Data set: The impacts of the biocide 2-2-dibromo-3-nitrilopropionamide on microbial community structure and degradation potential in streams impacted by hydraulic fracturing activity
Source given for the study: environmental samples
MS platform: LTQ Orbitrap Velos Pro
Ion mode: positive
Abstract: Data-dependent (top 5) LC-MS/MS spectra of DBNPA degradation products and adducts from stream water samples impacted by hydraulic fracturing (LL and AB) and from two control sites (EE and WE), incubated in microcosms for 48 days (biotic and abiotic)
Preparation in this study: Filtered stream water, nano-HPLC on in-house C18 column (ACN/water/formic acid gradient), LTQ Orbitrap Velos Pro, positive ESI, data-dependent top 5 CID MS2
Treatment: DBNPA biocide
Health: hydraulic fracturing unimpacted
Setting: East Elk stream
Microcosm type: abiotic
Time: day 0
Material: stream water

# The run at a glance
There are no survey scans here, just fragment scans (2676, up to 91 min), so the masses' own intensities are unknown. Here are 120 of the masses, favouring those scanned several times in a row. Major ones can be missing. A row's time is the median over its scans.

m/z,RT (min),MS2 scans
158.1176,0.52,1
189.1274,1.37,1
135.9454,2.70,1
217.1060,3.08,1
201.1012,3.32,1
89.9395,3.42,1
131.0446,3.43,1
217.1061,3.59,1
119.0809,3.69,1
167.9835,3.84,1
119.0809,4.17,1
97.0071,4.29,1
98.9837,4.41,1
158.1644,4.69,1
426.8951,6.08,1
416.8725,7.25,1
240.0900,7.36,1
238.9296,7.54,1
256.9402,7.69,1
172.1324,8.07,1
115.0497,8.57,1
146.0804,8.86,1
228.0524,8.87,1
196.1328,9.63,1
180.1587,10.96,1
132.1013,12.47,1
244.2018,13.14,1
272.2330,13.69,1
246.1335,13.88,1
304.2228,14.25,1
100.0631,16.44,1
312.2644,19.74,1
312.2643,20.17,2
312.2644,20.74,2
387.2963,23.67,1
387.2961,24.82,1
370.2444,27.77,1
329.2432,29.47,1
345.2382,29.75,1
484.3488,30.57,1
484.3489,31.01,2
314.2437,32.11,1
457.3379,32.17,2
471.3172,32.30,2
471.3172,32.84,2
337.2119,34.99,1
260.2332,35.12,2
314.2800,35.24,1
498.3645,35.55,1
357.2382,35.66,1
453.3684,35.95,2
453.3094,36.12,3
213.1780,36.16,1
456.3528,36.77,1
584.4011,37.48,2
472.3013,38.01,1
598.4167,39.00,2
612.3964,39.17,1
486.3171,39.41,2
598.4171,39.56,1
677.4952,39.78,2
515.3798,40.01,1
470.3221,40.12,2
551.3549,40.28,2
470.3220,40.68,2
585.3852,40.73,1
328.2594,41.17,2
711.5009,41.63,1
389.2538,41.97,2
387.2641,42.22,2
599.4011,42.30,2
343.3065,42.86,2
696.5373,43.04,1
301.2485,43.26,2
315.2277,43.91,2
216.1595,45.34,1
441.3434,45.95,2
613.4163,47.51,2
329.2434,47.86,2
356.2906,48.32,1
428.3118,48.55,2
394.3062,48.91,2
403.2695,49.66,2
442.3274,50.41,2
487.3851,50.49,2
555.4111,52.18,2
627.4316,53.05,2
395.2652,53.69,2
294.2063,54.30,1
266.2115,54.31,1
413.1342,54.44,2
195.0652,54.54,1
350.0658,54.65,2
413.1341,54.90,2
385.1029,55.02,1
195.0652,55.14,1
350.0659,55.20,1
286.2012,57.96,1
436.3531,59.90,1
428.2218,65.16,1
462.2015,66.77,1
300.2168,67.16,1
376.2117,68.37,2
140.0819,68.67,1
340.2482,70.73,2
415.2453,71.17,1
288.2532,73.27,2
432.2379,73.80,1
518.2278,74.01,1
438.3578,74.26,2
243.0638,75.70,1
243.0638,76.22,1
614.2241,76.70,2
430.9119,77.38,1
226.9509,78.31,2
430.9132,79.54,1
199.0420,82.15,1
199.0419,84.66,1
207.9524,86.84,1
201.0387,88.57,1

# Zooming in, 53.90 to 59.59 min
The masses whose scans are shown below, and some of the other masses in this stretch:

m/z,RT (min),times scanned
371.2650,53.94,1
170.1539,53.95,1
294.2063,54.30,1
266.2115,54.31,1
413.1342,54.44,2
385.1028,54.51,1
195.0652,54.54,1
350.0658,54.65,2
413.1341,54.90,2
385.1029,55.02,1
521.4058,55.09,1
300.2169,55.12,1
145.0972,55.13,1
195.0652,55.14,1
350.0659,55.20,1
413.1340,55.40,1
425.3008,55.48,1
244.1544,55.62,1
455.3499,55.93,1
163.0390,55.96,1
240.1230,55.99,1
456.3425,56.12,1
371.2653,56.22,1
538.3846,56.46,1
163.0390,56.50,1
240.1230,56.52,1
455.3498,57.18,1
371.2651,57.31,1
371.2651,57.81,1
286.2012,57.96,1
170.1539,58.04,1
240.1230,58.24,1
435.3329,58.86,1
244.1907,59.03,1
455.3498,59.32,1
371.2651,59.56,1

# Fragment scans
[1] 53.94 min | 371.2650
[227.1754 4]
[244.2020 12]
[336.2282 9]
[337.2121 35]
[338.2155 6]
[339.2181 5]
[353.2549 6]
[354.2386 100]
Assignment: [M+H]+ of C18H34N4O4; a weak lead is N'-[6-[(6-amino-6-oxohexanoyl)amino]hexyl]hexanediamide, NC(=O)CCCCC(=O)NCCCCCCNC(=O)CCCCC(N)=O or something close to it.
Possible structures for C18H34N4O4 [M+H]+ (probability):
N'-[6-[(6-amino-6-oxohexanoyl)amino]hexyl]hexanediamide, NC(=O)CCCCC(=O)NCCCCCCNC(=O)CCCCC(N)=O: 0.23
something else: 0.77
Peak formulas, by exact mass:
227.1754 C12H23N2O2+
244.2020 C12H26N3O2+
336.2282 C18H30N3O3+
353.2549 C18H33N4O3+
354.2386 C18H32N3O4+

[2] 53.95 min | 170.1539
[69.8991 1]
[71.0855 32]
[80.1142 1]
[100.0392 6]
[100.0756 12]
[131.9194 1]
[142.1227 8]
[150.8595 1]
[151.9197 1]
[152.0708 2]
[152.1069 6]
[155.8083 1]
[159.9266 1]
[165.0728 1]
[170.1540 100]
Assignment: Best ion formula, uncertain: C10H20NO+. May be an in-source fragment.
Peak formulas, by exact mass:
71.0855 C5H11+
100.0756 C5H10NO+
142.1227 C8H16NO+
170.1540 C10H20NO+ (precursor)

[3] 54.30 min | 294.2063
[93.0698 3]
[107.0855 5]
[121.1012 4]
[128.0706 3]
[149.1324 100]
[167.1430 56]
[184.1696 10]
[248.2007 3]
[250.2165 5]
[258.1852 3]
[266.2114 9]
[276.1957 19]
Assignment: Ion formula C17H28NO3+; adduct and structure open.
Peak formulas, by exact mass:
107.0855 C8H11+
149.1324 C11H17+
167.1430 C11H19O+
184.1696 C11H22NO+
250.2165 C16H28NO+
266.2114 C16H28NO2+
276.1957 C17H26NO2+

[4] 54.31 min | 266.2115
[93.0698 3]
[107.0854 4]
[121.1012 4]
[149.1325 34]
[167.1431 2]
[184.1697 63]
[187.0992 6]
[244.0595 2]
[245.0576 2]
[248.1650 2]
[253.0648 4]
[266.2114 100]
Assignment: Ion formula C16H28NO2+; adduct and structure open.
Peak formulas, by exact mass:
93.0698 C7H9+
107.0854 C8H11+
121.1012 C9H13+
149.1325 C11H17+
184.1697 C11H22NO+
266.2114 C16H28NO2+ (precursor)

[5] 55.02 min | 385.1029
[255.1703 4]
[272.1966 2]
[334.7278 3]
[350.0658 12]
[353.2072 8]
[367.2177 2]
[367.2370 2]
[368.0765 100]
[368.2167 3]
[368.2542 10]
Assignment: Precursor loses NH3 to 368.0765, H2O + NH3 to 350.0658. Ranked ion formulas (unconfirmed): C19H17N2O7+, score 0.58. Under C19H17N2O7+: assigned product ions: 368.0765 C19H14NO7+, 350.0658 C19H12NO6+. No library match.

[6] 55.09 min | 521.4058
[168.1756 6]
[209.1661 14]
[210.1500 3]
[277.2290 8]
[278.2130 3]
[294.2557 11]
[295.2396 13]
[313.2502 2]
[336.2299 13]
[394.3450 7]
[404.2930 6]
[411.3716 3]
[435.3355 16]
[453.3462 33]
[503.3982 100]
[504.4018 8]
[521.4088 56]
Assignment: C29H53N4O4+; most likely C29H52N4O4 as [M+H]+. No structure assigned.
Peak formulas, by exact mass:
168.1756 C11H22N+
209.1661 C12H21N2O+
277.2290 C17H29N2O+
295.2396 C17H31N2O2+
503.3982 C29H51N4O3+
521.4088 C29H53N4O4+ (precursor)

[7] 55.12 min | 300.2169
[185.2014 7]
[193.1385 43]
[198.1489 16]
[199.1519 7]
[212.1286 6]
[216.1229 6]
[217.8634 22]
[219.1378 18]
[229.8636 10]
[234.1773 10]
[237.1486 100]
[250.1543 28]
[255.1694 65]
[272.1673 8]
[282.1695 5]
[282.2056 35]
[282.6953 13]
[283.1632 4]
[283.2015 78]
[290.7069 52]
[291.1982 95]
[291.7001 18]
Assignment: Best ion formula, uncertain: C16H30NO4+. Some main peaks are unassigned, so the spectrum may be mixed.

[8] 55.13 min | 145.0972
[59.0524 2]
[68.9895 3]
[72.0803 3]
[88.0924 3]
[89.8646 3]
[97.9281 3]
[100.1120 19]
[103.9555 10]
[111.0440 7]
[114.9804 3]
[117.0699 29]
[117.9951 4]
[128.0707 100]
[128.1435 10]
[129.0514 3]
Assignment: [M+H]+ of C6H12N2O2; best candidate, uncertain: Adipamide, NC(=O)CCCCC(N)=O.
Possible structures for C6H12N2O2 [M+H]+ (probability):
Adipamide, NC(=O)CCCCC(N)=O: 0.63
something else: 0.37
Peak formulas, by exact mass:
128.0707 C6H10NO2+

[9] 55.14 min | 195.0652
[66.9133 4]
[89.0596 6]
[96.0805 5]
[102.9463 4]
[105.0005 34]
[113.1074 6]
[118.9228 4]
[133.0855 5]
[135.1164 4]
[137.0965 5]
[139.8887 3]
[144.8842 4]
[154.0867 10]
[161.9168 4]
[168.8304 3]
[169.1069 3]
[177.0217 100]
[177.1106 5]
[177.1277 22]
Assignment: Best ion formula, uncertain: C10H11O4+. Some main peaks are unassigned, so the spectrum may be mixed.

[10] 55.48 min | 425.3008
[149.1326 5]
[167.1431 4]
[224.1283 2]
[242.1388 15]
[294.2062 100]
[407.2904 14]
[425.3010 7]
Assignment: Best ion formula, uncertain: C23H41N2O5+.
Peak formulas, by exact mass:
149.1326 C11H17+
242.1388 C12H20NO4+
294.2062 C17H28NO3+
407.2904 C23H39N2O4+
425.3010 C23H41N2O5+ (precursor)

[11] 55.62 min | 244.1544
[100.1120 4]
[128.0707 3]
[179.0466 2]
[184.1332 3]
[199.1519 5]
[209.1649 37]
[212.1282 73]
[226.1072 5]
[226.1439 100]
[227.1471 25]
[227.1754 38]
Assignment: Best ion formula, uncertain: C12H22NO4+.
Peak formulas, by exact mass:
100.1120 C6H14N+
212.1282 C11H18NO3+
226.1439 C12H20NO3+

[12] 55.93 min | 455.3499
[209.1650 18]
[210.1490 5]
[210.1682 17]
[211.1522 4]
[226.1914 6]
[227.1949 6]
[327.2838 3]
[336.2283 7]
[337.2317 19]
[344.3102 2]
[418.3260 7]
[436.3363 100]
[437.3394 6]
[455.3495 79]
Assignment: Best ion formula, uncertain: C24H45N4O4+. What was isolated is the M+2 isotope of that ion.

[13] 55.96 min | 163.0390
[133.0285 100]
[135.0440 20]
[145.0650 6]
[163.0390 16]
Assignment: Best ion formula, uncertain: C9H7O3+. The call may need more than this one scan.
Peak formulas, by exact mass:
133.0285 C8H5O2+
135.0440 C8H7O2+
163.0390 C9H7O3+ (precursor)

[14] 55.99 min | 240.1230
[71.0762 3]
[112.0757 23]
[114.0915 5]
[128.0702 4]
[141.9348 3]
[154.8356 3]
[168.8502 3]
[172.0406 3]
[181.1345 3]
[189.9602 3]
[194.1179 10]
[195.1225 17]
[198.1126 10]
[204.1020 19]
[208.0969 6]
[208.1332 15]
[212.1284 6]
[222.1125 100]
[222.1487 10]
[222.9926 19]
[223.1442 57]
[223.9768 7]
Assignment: C12H18NO4+; most likely C12H17NO4 as [M+H]+. No structure assigned.
Peak formulas, by exact mass:
112.0757 C6H10NO+
114.0915 C6H12NO+
128.0702 C6H10NO2+
194.1179 C11H16NO2+
198.1126 C10H16NO3+
204.1020 C12H14NO2+
208.0969 C11H14NO3+
212.1284 C11H18NO3+
222.1125 C12H16NO3+

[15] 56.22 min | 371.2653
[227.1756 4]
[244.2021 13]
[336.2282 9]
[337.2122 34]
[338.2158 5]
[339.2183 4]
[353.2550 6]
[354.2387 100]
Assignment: [M+H]+ of C18H34N4O4; a weak lead is N'-[6-[(6-amino-6-oxohexanoyl)amino]hexyl]hexanediamide, NC(=O)CCCCC(=O)NCCCCCCNC(=O)CCCCC(N)=O or something close to it.
Possible structures for C18H34N4O4 [M+H]+ (probability):
N'-[6-[(6-amino-6-oxohexanoyl)amino]hexyl]hexanediamide, NC(=O)CCCCC(=O)NCCCCCCNC(=O)CCCCC(N)=O: 0.23
something else: 0.77
Peak formulas, by exact mass:
244.2021 C12H26N3O2+
336.2282 C18H30N3O3+
353.2550 C18H33N4O3+
354.2387 C18H32N3O4+

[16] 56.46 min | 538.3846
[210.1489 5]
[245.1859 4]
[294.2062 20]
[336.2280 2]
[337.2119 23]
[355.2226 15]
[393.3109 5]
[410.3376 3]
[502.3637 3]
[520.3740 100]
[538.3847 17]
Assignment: Best ion formula, uncertain: C29H52N3O6+.
Peak formulas, by exact mass:
210.1489 C12H20NO2+
245.1859 C12H25N2O3+
294.2062 C17H28NO3+
337.2119 C18H29N2O4+
355.2226 C18H31N2O5+
393.3109 C23H41N2O3+
520.3740 C29H50N3O5+
538.3847 C29H52N3O6+ (precursor)

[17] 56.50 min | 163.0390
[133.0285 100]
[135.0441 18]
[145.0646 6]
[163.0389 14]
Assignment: C9H7O3+; most likely C9H6O3 as [M+H]+. No structure assigned.
Possible structures for C9H6O3 [M+H]+ (probability):
4-Methylphthalic anhydride, Cc1ccc2c(c1)C(=O)OC2=O: 0.07
1a,7b-dihydrooxireno[2,3-c]isochromen-3-one, O=C1OC2OC2c2ccccc21: 0.05
something else: 0.88
Peak formulas, by exact mass:
133.0285 C8H5O2+
135.0441 C8H7O2+
163.0389 C9H7O3+ (precursor)

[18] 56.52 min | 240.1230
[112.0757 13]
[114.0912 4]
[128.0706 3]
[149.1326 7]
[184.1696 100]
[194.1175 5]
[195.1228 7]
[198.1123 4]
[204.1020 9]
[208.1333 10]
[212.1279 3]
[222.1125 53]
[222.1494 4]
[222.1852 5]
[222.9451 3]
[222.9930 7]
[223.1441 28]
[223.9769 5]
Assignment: C12H18NO4+; most likely C12H17NO4 as [M+H]+. No structure assigned. Some main peaks are unassigned, so the spectrum may be mixed.

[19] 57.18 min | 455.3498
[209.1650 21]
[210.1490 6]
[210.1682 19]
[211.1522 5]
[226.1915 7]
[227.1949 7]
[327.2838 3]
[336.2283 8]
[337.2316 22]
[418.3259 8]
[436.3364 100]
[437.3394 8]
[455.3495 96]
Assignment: Best ion formula, uncertain: C24H45N4O4+. What was isolated is the M+2 isotope of that ion.

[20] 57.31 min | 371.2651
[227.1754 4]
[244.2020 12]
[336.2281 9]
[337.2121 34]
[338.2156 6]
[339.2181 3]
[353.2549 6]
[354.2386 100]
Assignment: [M+H]+ of C18H34N4O4; a weak lead is N'-[6-[(6-amino-6-oxohexanoyl)amino]hexyl]hexanediamide, NC(=O)CCCCC(=O)NCCCCCCNC(=O)CCCCC(N)=O or something close to it.
Possible structures for C18H34N4O4 [M+H]+ (probability):
N'-[6-[(6-amino-6-oxohexanoyl)amino]hexyl]hexanediamide, NC(=O)CCCCC(=O)NCCCCCCNC(=O)CCCCC(N)=O: 0.23
something else: 0.77
Peak formulas, by exact mass:
244.2020 C12H26N3O2+
336.2281 C18H30N3O3+
353.2549 C18H33N4O3+
354.2386 C18H32N3O4+

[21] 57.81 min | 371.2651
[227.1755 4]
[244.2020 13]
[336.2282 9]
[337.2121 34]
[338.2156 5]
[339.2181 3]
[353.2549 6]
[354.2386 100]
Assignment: [M+H]+ of C18H34N4O4; a weak lead is N'-[6-[(6-amino-6-oxohexanoyl)amino]hexyl]hexanediamide, NC(=O)CCCCC(=O)NCCCCCCNC(=O)CCCCC(N)=O or something close to it.
Possible structures for C18H34N4O4 [M+H]+ (probability):
N'-[6-[(6-amino-6-oxohexanoyl)amino]hexyl]hexanediamide, NC(=O)CCCCC(=O)NCCCCCCNC(=O)CCCCC(N)=O: 0.23
something else: 0.77
Peak formulas, by exact mass:
227.1755 C12H23N2O2+
244.2020 C12H26N3O2+
336.2282 C18H30N3O3+
353.2549 C18H33N4O3+
354.2386 C18H32N3O4+

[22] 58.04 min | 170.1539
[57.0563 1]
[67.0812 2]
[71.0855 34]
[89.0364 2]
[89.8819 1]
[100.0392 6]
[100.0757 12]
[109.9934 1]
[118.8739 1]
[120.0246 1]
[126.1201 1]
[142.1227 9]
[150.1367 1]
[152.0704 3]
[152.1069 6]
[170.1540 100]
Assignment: Precursor loses C2H4 to 142.1227. Fragments with one fitting formula: 71.0855 C5H11+. Ranked ion formulas (unconfirmed): C10H20NO+, score 0.48. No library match.

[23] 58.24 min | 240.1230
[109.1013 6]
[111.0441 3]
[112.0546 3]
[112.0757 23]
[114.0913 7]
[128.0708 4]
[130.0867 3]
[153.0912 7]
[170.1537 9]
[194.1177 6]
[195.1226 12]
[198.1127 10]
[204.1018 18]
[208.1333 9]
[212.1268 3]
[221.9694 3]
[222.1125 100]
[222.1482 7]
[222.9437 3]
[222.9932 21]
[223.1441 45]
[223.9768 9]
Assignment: C12H18NO4+; most likely C12H17NO4 as [M+H]+. No structure assigned.
Peak formulas, by exact mass:
109.1013 C8H13+
112.0757 C6H10NO+
114.0913 C6H12NO+
153.0912 C9H13O2+
194.1177 C11H16NO2+
198.1127 C10H16NO3+
204.1018 C12H14NO2+
222.1125 C12H16NO3+

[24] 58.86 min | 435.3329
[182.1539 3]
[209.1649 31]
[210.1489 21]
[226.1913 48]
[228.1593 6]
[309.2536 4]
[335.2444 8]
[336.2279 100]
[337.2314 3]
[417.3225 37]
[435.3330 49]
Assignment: Best ion formula, uncertain: C24H43N4O3+. May be an in-source fragment.
Peak formulas, by exact mass:
209.1649 C12H21N2O+
210.1489 C12H20NO2+
226.1913 C12H24N3O+
228.1593 C12H22NO3+
335.2444 C18H31N4O2+
336.2279 C18H30N3O3+
417.3225 C24H41N4O2+
435.3330 C24H43N4O3+ (precursor)

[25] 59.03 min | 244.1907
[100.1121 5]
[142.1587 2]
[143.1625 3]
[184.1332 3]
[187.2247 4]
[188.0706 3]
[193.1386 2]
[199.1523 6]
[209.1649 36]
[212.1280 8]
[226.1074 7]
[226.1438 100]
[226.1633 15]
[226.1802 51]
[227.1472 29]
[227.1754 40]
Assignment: Best ion formula, uncertain: C13H26NO3+. Some main peaks are unassigned, so the spectrum may be mixed.

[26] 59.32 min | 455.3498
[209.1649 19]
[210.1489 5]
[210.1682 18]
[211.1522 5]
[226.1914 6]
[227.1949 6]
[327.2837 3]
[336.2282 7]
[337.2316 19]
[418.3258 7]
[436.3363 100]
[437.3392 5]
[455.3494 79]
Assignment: Best ion formula, uncertain: C24H45N4O4+. What was isolated is the M+2 isotope of that ion.

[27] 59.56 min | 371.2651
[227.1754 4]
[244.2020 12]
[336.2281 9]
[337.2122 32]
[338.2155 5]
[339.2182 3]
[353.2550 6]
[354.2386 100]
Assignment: [M+H]+ of C18H34N4O4; a weak lead is N'-[6-[(6-amino-6-oxohexanoyl)amino]hexyl]hexanediamide, NC(=O)CCCCC(=O)NCCCCCCNC(=O)CCCCC(N)=O or something close to it.
Possible structures for C18H34N4O4 [M+H]+ (probability):
N'-[6-[(6-amino-6-oxohexanoyl)amino]hexyl]hexanediamide, NC(=O)CCCCC(=O)NCCCCCCNC(=O)CCCCC(N)=O: 0.23
something else: 0.77
Peak formulas, by exact mass:
244.2020 C12H26N3O2+
336.2281 C18H30N3O3+
353.2550 C18H33N4O3+
354.2386 C18H32N3O4+

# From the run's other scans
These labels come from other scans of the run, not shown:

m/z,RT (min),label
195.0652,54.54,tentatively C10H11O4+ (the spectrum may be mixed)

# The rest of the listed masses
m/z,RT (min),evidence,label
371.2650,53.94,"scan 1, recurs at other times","tentatively N'-[6-[(6-amino-6-oxohexanoyl)amino]hexyl]hexanediamide or an isomer, C18H34N4O4 [M+H]+, usually a lab contaminant (perhaps background, or a peak's tail)"
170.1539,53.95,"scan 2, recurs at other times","tentatively C10H20NO+ (perhaps background, or a peak's tail)"
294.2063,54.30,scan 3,C17H28NO3+
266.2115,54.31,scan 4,C16H28NO2+
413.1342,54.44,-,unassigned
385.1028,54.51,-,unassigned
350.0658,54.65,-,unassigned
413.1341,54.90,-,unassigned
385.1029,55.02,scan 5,unassigned
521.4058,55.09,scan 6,probably C29H52N4O4 [M+H]+
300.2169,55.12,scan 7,tentatively C16H30NO4+ (the spectrum may be mixed)
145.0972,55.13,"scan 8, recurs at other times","tentatively Adipamide, C6H12N2O2 [M+H]+ (perhaps background, or a peak's tail)"
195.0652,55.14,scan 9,tentatively C10H11O4+ (the spectrum may be mixed)
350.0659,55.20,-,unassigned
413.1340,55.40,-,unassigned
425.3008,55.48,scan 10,tentatively C23H41N2O5+
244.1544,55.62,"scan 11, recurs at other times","tentatively C12H22NO4+ (perhaps background, or a peak's tail)"
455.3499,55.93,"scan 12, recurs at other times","perhaps an isotope peak of C24H45N4O4+ (perhaps background, or a peak's tail)"
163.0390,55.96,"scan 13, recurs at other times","tentatively C9H7O3+ (perhaps background, or a peak's tail)"
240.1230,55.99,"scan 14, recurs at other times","probably C12H17NO4 [M+H]+ (perhaps background, or a peak's tail)"
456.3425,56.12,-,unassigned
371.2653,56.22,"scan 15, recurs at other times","tentatively N'-[6-[(6-amino-6-oxohexanoyl)amino]hexyl]hexanediamide or an isomer, C18H34N4O4 [M+H]+, usually a lab contaminant (perhaps background, or a peak's tail)"
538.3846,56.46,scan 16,tentatively C29H52N3O6+
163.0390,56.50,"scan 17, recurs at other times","probably C9H6O3 [M+H]+ (perhaps background, or a peak's tail)"
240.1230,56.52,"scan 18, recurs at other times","probably C12H17NO4 [M+H]+ (the spectrum may be mixed) (perhaps background, or a peak's tail)"
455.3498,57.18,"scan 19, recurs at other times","perhaps an isotope peak of C24H45N4O4+ (perhaps background, or a peak's tail)"
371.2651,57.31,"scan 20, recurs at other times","tentatively N'-[6-[(6-amino-6-oxohexanoyl)amino]hexyl]hexanediamide or an isomer, C18H34N4O4 [M+H]+, usually a lab contaminant (perhaps background, or a peak's tail)"
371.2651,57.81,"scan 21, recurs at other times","tentatively N'-[6-[(6-amino-6-oxohexanoyl)amino]hexyl]hexanediamide or an isomer, C18H34N4O4 [M+H]+, usually a lab contaminant (perhaps background, or a peak's tail)"
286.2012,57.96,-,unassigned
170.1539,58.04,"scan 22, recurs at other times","unassigned (perhaps background, or a peak's tail)"
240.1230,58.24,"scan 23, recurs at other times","probably C12H17NO4 [M+H]+ (perhaps background, or a peak's tail)"
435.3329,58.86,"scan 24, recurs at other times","tentatively C24H43N4O3+ (perhaps background, or a peak's tail)"
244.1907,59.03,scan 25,tentatively C13H26NO3+ (the spectrum may be mixed)
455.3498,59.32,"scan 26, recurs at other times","perhaps an isotope peak of C24H45N4O4+ (perhaps background, or a peak's tail)"
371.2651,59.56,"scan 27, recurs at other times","tentatively N'-[6-[(6-amino-6-oxohexanoyl)amino]hexyl]hexanediamide or an isomer, C18H34N4O4 [M+H]+, usually a lab contaminant (perhaps background, or a peak's tail)"